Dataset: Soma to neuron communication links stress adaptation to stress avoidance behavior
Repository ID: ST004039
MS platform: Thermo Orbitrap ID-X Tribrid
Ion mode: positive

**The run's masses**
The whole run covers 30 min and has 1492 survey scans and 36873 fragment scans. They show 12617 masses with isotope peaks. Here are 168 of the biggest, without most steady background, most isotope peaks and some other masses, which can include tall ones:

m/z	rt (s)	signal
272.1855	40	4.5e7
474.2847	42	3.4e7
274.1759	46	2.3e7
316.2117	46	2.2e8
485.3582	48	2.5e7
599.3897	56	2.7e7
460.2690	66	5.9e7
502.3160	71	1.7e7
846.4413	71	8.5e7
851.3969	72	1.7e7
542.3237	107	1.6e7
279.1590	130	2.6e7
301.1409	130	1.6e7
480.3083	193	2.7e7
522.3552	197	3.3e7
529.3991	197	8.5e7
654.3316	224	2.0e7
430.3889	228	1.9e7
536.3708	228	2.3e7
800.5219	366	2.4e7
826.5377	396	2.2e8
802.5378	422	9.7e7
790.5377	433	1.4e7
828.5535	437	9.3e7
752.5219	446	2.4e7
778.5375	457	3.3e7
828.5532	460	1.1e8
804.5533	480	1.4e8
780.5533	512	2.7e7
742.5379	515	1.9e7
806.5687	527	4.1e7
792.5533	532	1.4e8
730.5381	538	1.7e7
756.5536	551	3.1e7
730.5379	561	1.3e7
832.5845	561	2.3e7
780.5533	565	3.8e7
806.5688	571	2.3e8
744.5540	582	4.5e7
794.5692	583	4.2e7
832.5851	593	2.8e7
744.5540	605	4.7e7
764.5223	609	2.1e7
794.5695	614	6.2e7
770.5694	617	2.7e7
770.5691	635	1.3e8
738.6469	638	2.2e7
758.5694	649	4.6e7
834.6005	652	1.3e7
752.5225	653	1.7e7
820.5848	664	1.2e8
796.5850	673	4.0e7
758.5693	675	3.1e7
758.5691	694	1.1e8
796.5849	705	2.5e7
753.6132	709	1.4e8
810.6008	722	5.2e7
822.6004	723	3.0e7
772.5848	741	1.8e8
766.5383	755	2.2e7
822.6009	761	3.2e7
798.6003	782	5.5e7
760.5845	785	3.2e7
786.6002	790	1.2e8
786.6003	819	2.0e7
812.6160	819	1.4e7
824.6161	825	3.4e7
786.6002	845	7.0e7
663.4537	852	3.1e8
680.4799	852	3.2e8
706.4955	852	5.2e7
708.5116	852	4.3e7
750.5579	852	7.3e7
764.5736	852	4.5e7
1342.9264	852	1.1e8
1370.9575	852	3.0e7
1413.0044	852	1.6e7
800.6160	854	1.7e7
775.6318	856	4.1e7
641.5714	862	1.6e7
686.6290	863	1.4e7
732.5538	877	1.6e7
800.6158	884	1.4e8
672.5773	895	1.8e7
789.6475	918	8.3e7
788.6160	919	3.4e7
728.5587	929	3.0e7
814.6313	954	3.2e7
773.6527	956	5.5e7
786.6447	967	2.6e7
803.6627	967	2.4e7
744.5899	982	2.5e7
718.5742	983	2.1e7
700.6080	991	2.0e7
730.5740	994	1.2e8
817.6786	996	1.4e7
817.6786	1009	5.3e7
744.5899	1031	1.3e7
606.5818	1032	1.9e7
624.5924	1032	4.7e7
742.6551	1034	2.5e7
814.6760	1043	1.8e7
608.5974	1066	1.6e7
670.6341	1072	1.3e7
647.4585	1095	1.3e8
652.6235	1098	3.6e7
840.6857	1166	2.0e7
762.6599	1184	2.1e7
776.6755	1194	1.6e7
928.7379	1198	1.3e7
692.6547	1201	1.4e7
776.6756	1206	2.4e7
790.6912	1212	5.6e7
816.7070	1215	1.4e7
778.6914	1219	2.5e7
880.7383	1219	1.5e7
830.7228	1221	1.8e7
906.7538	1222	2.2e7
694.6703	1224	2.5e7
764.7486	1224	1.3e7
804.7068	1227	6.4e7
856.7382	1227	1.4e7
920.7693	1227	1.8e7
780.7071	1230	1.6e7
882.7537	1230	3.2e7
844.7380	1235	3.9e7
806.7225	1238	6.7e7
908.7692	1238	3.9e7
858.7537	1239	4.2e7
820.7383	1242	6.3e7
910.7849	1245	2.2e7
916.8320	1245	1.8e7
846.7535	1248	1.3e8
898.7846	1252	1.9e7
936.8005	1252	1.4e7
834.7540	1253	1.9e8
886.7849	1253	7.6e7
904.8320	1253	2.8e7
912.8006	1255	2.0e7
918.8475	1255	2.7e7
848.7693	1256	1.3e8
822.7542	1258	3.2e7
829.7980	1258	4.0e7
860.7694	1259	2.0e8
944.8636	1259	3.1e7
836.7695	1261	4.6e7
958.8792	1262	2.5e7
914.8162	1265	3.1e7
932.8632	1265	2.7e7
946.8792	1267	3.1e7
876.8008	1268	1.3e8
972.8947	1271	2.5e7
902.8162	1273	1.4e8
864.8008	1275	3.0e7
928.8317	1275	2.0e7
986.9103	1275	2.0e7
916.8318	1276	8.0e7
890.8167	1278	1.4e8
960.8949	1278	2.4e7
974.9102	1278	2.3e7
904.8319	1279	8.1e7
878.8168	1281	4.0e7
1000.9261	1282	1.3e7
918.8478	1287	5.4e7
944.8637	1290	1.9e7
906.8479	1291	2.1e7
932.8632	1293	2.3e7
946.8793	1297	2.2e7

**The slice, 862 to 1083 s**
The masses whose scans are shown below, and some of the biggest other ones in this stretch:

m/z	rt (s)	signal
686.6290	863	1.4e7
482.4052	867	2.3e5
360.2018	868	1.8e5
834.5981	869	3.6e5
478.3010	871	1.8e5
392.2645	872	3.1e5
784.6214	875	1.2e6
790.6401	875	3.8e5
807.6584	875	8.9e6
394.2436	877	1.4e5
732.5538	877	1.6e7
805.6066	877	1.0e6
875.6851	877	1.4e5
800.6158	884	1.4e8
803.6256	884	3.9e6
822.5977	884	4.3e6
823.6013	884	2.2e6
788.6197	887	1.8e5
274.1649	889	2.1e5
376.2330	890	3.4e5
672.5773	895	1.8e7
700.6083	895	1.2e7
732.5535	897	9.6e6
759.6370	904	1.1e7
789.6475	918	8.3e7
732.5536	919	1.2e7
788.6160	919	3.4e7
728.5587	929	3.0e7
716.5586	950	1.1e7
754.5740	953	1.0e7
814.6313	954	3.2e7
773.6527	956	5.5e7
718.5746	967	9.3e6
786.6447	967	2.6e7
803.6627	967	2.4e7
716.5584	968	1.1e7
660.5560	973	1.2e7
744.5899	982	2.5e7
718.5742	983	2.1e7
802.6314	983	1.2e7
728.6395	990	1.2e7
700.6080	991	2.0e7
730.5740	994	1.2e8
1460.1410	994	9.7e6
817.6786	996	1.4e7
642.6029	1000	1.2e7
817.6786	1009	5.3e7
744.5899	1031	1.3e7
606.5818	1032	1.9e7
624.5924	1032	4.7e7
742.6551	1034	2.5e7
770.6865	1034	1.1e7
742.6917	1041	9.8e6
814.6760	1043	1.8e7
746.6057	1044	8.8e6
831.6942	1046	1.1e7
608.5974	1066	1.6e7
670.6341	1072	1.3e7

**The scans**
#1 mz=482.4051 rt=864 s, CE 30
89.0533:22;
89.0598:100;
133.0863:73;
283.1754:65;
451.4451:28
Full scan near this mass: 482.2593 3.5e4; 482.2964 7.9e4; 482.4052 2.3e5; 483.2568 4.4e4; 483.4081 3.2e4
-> Likely formula C25H52O7 ([M+NH4]+, ion C25H56NO7+). (p = 0.92). Likely class: Organooxygen compounds. A better scan would help confirm this.
Peaks: 283.1754: C12H27O7+

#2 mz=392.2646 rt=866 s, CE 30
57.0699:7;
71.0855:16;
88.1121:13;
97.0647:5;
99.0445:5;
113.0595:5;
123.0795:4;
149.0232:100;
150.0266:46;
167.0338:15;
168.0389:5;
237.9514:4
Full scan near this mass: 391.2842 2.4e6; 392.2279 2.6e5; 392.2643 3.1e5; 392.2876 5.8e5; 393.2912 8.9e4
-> Ion formula probably C19H38NO7+. This ion alone may not settle the call. (p = 0.66) The spectrum may be mixed.
Peaks: 167.0338: C8H7O4+ | 149.0232: C8H5O3+ | 123.0795: C8H11O+ | 113.0595: C6H9O2+ | 99.0445: C5H7O2+ | 97.0647: C6H9O+ | 88.1121: C5H14N+ | 71.0855: C5H11+ | 57.0699: C4H9+

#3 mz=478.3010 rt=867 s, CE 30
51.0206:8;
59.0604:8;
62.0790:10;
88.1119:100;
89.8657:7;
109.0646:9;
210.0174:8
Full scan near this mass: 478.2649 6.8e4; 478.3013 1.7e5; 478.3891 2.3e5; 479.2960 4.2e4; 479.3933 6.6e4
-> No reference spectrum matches. No formula scored well. By mass alone: 109.0646 C7H9O+, 88.1119 C5H14N+, 59.0604 C2H7N2+. The spectrum may be mixed.

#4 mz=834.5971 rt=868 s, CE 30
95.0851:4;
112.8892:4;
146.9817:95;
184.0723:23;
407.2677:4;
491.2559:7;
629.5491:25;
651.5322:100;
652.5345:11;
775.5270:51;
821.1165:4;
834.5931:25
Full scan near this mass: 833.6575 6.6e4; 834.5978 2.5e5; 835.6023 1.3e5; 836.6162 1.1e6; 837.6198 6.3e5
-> Ion formula probably C46H86NNaO8P+. (p = 0.59). Likely class: Glycerophospholipids.
Peaks: 834.5931: C46H86NNaO8P+ precursor | 629.5491: C41H73O4+ | 146.9817: C2H5NaO4P+

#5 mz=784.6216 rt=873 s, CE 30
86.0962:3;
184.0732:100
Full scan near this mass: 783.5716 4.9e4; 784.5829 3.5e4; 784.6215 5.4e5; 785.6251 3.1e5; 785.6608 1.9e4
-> Likely formula C45H86NO7P ([M+H]+, ion C45H87NO7P+). (p = 0.92). Likely class: Glycerophospholipids.
Peaks: 184.0732: C5H15NO4P+

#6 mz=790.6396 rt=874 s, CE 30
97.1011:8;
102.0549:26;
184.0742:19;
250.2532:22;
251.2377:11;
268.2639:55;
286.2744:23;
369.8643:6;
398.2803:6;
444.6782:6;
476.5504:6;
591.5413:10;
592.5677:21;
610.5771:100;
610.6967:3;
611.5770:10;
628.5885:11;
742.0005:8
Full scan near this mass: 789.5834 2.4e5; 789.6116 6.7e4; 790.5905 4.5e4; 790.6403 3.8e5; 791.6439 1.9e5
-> Likely formula C44H87NO10 ([M+H]+, ion C44H88NO10+). (p = 0.98). Likely class: Fatty Acyls.
Peaks: 610.5771: C38H76NO4+ | 286.2744: C17H36NO2+ | 268.2639: C17H34NO+ | 250.2532: C17H32N+ | 102.0549: C4H8NO2+ | 97.1011: C7H13+

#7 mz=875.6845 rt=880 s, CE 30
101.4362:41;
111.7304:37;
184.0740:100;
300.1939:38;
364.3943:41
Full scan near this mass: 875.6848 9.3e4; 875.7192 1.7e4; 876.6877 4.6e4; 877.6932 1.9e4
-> Ion formula probably C48H96N2O9P+.

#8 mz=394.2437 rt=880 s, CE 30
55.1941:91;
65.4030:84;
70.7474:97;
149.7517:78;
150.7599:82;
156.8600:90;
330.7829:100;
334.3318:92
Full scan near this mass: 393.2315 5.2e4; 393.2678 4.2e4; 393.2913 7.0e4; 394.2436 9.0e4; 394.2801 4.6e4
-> Ion formula probably C18H36NO8+. This ion alone may not settle the call. Some main peaks are unassigned, so the spectrum may be mixed. The spectrum may be mixed.

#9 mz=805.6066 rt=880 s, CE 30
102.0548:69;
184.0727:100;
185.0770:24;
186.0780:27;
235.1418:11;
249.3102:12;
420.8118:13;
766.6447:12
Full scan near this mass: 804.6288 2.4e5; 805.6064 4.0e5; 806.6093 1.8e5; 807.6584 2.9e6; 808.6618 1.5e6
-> Ion formula probably C43H86N2O9P+. This ion alone may not settle the call. (p = 0.71).
Peaks: 184.0727: C5H15NO4P+ | 102.0548: C4H8NO2+

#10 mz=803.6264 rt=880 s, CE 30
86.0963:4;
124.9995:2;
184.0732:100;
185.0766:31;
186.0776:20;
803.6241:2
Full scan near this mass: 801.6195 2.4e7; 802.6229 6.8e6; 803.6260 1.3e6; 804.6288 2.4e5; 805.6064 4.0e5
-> A weak lead: PC 36:2, C44H84NO8P, [M+NH4]+. This ion alone may not settle the call. (p = 0.57).
Peaks: 803.6241: C44H88N2O8P+ precursor | 184.0732: C5H15NO4P+ | 86.0963: C5H12N+

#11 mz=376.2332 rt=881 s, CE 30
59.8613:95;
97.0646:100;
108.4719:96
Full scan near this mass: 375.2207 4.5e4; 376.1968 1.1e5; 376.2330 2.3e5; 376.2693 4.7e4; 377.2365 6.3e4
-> Ion formula probably C18H34NO7+. A better scan would help confirm this. Some main peaks are unassigned, so the spectrum may be mixed.

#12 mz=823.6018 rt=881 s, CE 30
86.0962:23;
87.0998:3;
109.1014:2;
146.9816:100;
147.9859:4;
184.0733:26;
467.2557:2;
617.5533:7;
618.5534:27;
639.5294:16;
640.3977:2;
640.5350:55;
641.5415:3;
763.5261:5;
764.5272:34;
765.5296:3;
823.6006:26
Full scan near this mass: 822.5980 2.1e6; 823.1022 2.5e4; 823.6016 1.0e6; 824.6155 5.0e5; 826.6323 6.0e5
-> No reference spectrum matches. No formula scored well. Neutral losses: C3H9N to 764.5272. By mass alone: 86.0962 C5H12N+.

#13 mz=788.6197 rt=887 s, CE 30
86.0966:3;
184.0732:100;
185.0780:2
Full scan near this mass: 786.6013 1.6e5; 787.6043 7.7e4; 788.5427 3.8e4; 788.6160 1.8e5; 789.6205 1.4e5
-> Likely formula C44H86NO8P ([M+H]+, ion C44H87NO8P+). (p = 0.99). Likely class: Glycerophospholipids.
Peaks: 184.0732: C5H15NO4P+

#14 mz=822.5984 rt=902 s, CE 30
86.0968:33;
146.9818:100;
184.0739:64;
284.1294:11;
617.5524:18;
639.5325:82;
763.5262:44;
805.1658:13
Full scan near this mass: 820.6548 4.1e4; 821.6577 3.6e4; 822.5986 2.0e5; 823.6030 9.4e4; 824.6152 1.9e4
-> Ion formula probably C45H86NNaO8P+.
Peaks: 617.5524: C43H71NO+• | 146.9818: C2H5NaO4P+ | 86.0968: C5H12N+

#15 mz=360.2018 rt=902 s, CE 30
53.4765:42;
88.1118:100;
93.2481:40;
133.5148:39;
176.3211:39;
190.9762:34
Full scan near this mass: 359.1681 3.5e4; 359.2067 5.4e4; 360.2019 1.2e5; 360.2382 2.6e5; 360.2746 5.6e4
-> Ion formula probably C17H30NO7+. This ion alone may not settle the call. Some main peaks are unassigned, so the spectrum may be mixed. The spectrum may be mixed.

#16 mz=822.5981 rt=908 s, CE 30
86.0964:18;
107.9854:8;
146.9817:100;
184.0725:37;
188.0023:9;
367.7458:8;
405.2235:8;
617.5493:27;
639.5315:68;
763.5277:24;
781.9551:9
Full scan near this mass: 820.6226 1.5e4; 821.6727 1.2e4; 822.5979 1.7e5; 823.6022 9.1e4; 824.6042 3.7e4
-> Ion formula probably C45H86NNaO8P+.
Peaks: 617.5493: C40H73O4+ | 146.9817: C2H5NaO4P+ | 86.0964: C5H12N+

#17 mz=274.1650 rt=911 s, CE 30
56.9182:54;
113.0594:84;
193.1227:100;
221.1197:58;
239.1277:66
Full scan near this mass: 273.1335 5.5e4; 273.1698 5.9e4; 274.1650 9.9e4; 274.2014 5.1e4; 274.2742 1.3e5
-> Ion formula probably C13H24NO5+. (p = 0.51) The spectrum may be mixed.
Peaks: 239.1277: C13H19O4+ | 193.1227: C12H17O2+ | 113.0594: C6H9O2+

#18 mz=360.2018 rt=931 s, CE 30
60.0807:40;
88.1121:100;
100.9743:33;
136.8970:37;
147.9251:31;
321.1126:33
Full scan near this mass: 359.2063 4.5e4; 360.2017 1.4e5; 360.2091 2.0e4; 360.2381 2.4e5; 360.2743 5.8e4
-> Composition C17H30NO7+; not identified further. This ion alone may not settle the call. (p = 0.91).
Peaks: 88.1121: C5H14N+ | 60.0807: C3H10N+

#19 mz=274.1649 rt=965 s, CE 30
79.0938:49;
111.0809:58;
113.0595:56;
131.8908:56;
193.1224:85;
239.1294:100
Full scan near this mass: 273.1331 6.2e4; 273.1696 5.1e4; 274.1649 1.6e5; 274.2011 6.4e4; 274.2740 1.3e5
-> Ion formula probably C13H24NO5+. A better scan would help confirm this. The spectrum may be mixed.

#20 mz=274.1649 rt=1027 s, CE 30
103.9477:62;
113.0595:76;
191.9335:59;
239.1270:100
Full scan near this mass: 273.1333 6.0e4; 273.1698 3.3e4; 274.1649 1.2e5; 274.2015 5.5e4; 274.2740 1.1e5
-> Ion formula probably C13H24NO5+. (p = 0.51) The spectrum may be mixed.
Peaks: 239.1270: C13H19O4+ | 113.0595: C6H9O2+

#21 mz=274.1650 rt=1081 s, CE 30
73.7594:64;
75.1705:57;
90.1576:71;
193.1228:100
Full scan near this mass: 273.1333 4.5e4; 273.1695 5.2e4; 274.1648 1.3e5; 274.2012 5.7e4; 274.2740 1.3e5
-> Ion formula probably C13H24NO5+. A better scan would help confirm this. The spectrum may be mixed.

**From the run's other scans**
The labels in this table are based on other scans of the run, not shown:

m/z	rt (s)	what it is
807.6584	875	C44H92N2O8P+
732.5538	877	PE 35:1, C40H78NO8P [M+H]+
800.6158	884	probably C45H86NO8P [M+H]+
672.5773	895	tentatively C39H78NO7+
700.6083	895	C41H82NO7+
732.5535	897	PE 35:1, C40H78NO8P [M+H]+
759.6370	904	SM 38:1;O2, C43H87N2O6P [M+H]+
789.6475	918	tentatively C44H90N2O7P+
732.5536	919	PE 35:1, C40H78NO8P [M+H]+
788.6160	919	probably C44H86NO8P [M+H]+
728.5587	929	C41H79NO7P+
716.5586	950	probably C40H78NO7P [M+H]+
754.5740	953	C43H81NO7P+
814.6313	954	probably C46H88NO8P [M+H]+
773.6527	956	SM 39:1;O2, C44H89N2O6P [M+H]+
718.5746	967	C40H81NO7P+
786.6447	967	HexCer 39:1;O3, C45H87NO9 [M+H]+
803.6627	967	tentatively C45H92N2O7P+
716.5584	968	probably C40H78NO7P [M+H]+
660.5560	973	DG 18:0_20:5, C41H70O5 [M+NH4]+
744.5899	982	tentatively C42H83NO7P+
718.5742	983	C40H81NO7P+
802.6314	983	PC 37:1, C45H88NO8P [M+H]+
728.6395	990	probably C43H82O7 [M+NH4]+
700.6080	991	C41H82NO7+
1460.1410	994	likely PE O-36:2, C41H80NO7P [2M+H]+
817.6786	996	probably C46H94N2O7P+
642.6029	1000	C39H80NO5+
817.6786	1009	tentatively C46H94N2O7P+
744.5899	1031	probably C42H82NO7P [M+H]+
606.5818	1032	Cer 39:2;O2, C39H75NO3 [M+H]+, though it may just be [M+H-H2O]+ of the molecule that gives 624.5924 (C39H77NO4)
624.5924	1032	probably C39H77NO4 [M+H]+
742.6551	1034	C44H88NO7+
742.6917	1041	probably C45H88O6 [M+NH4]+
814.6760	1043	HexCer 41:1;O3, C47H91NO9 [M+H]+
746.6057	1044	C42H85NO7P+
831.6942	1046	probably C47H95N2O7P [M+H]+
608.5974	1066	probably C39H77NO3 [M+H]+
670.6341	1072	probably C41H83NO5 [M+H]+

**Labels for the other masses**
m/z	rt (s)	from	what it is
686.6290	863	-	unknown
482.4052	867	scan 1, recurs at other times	probably C25H52O7 [M+NH4]+ (perhaps background, or a peak's tail)
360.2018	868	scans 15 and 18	tentatively C17H30NO7+ (the spectrum may be mixed)
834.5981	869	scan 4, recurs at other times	tentatively C46H86NNaO8P+ (perhaps background, or a peak's tail)
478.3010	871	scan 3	unknown
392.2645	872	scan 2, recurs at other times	tentatively C19H38NO7+ (the spectrum may be mixed) (perhaps background, or a peak's tail)
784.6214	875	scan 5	probably C45H86NO7P [M+H]+
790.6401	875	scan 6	probably C44H87NO10 [M+H]+
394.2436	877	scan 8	tentatively C18H36NO8+ (the spectrum may be mixed)
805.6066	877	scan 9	tentatively C43H86N2O9P+
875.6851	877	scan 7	tentatively C48H96N2O9P+
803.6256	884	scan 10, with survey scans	probably an isotope peak of 800.6158, and not the ion that its scan alone suggests
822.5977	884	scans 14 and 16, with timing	probably [M+Na]+ of the molecule that gives 800.6158 (C45H86NO8P)
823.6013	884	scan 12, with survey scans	probably an isotope peak of 822.5977
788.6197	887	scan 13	probably C44H86NO8P [M+H]+
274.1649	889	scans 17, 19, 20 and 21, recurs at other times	tentatively C13H24NO5+ (the spectrum may be mixed) (perhaps background, or a peak's tail)
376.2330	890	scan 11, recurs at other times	tentatively C18H34NO7+ (the spectrum may be mixed) (perhaps background, or a peak's tail)
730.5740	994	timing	probably [M+H]+ of the molecule that gives 1460.1410 (likely PE O-36:2)
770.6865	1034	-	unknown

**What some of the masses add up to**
- At 884 s, 2 masses probably come from one molecule, C45H86NO8P: 800.6158 [M+H]+ and 822.5977 [M+Na]+.
- At 994 s, 2 masses probably come from one molecule, likely PE O-36:2 (C41H80NO7P): 1460.1410 [2M+H]+ and 730.5740 [M+H]+.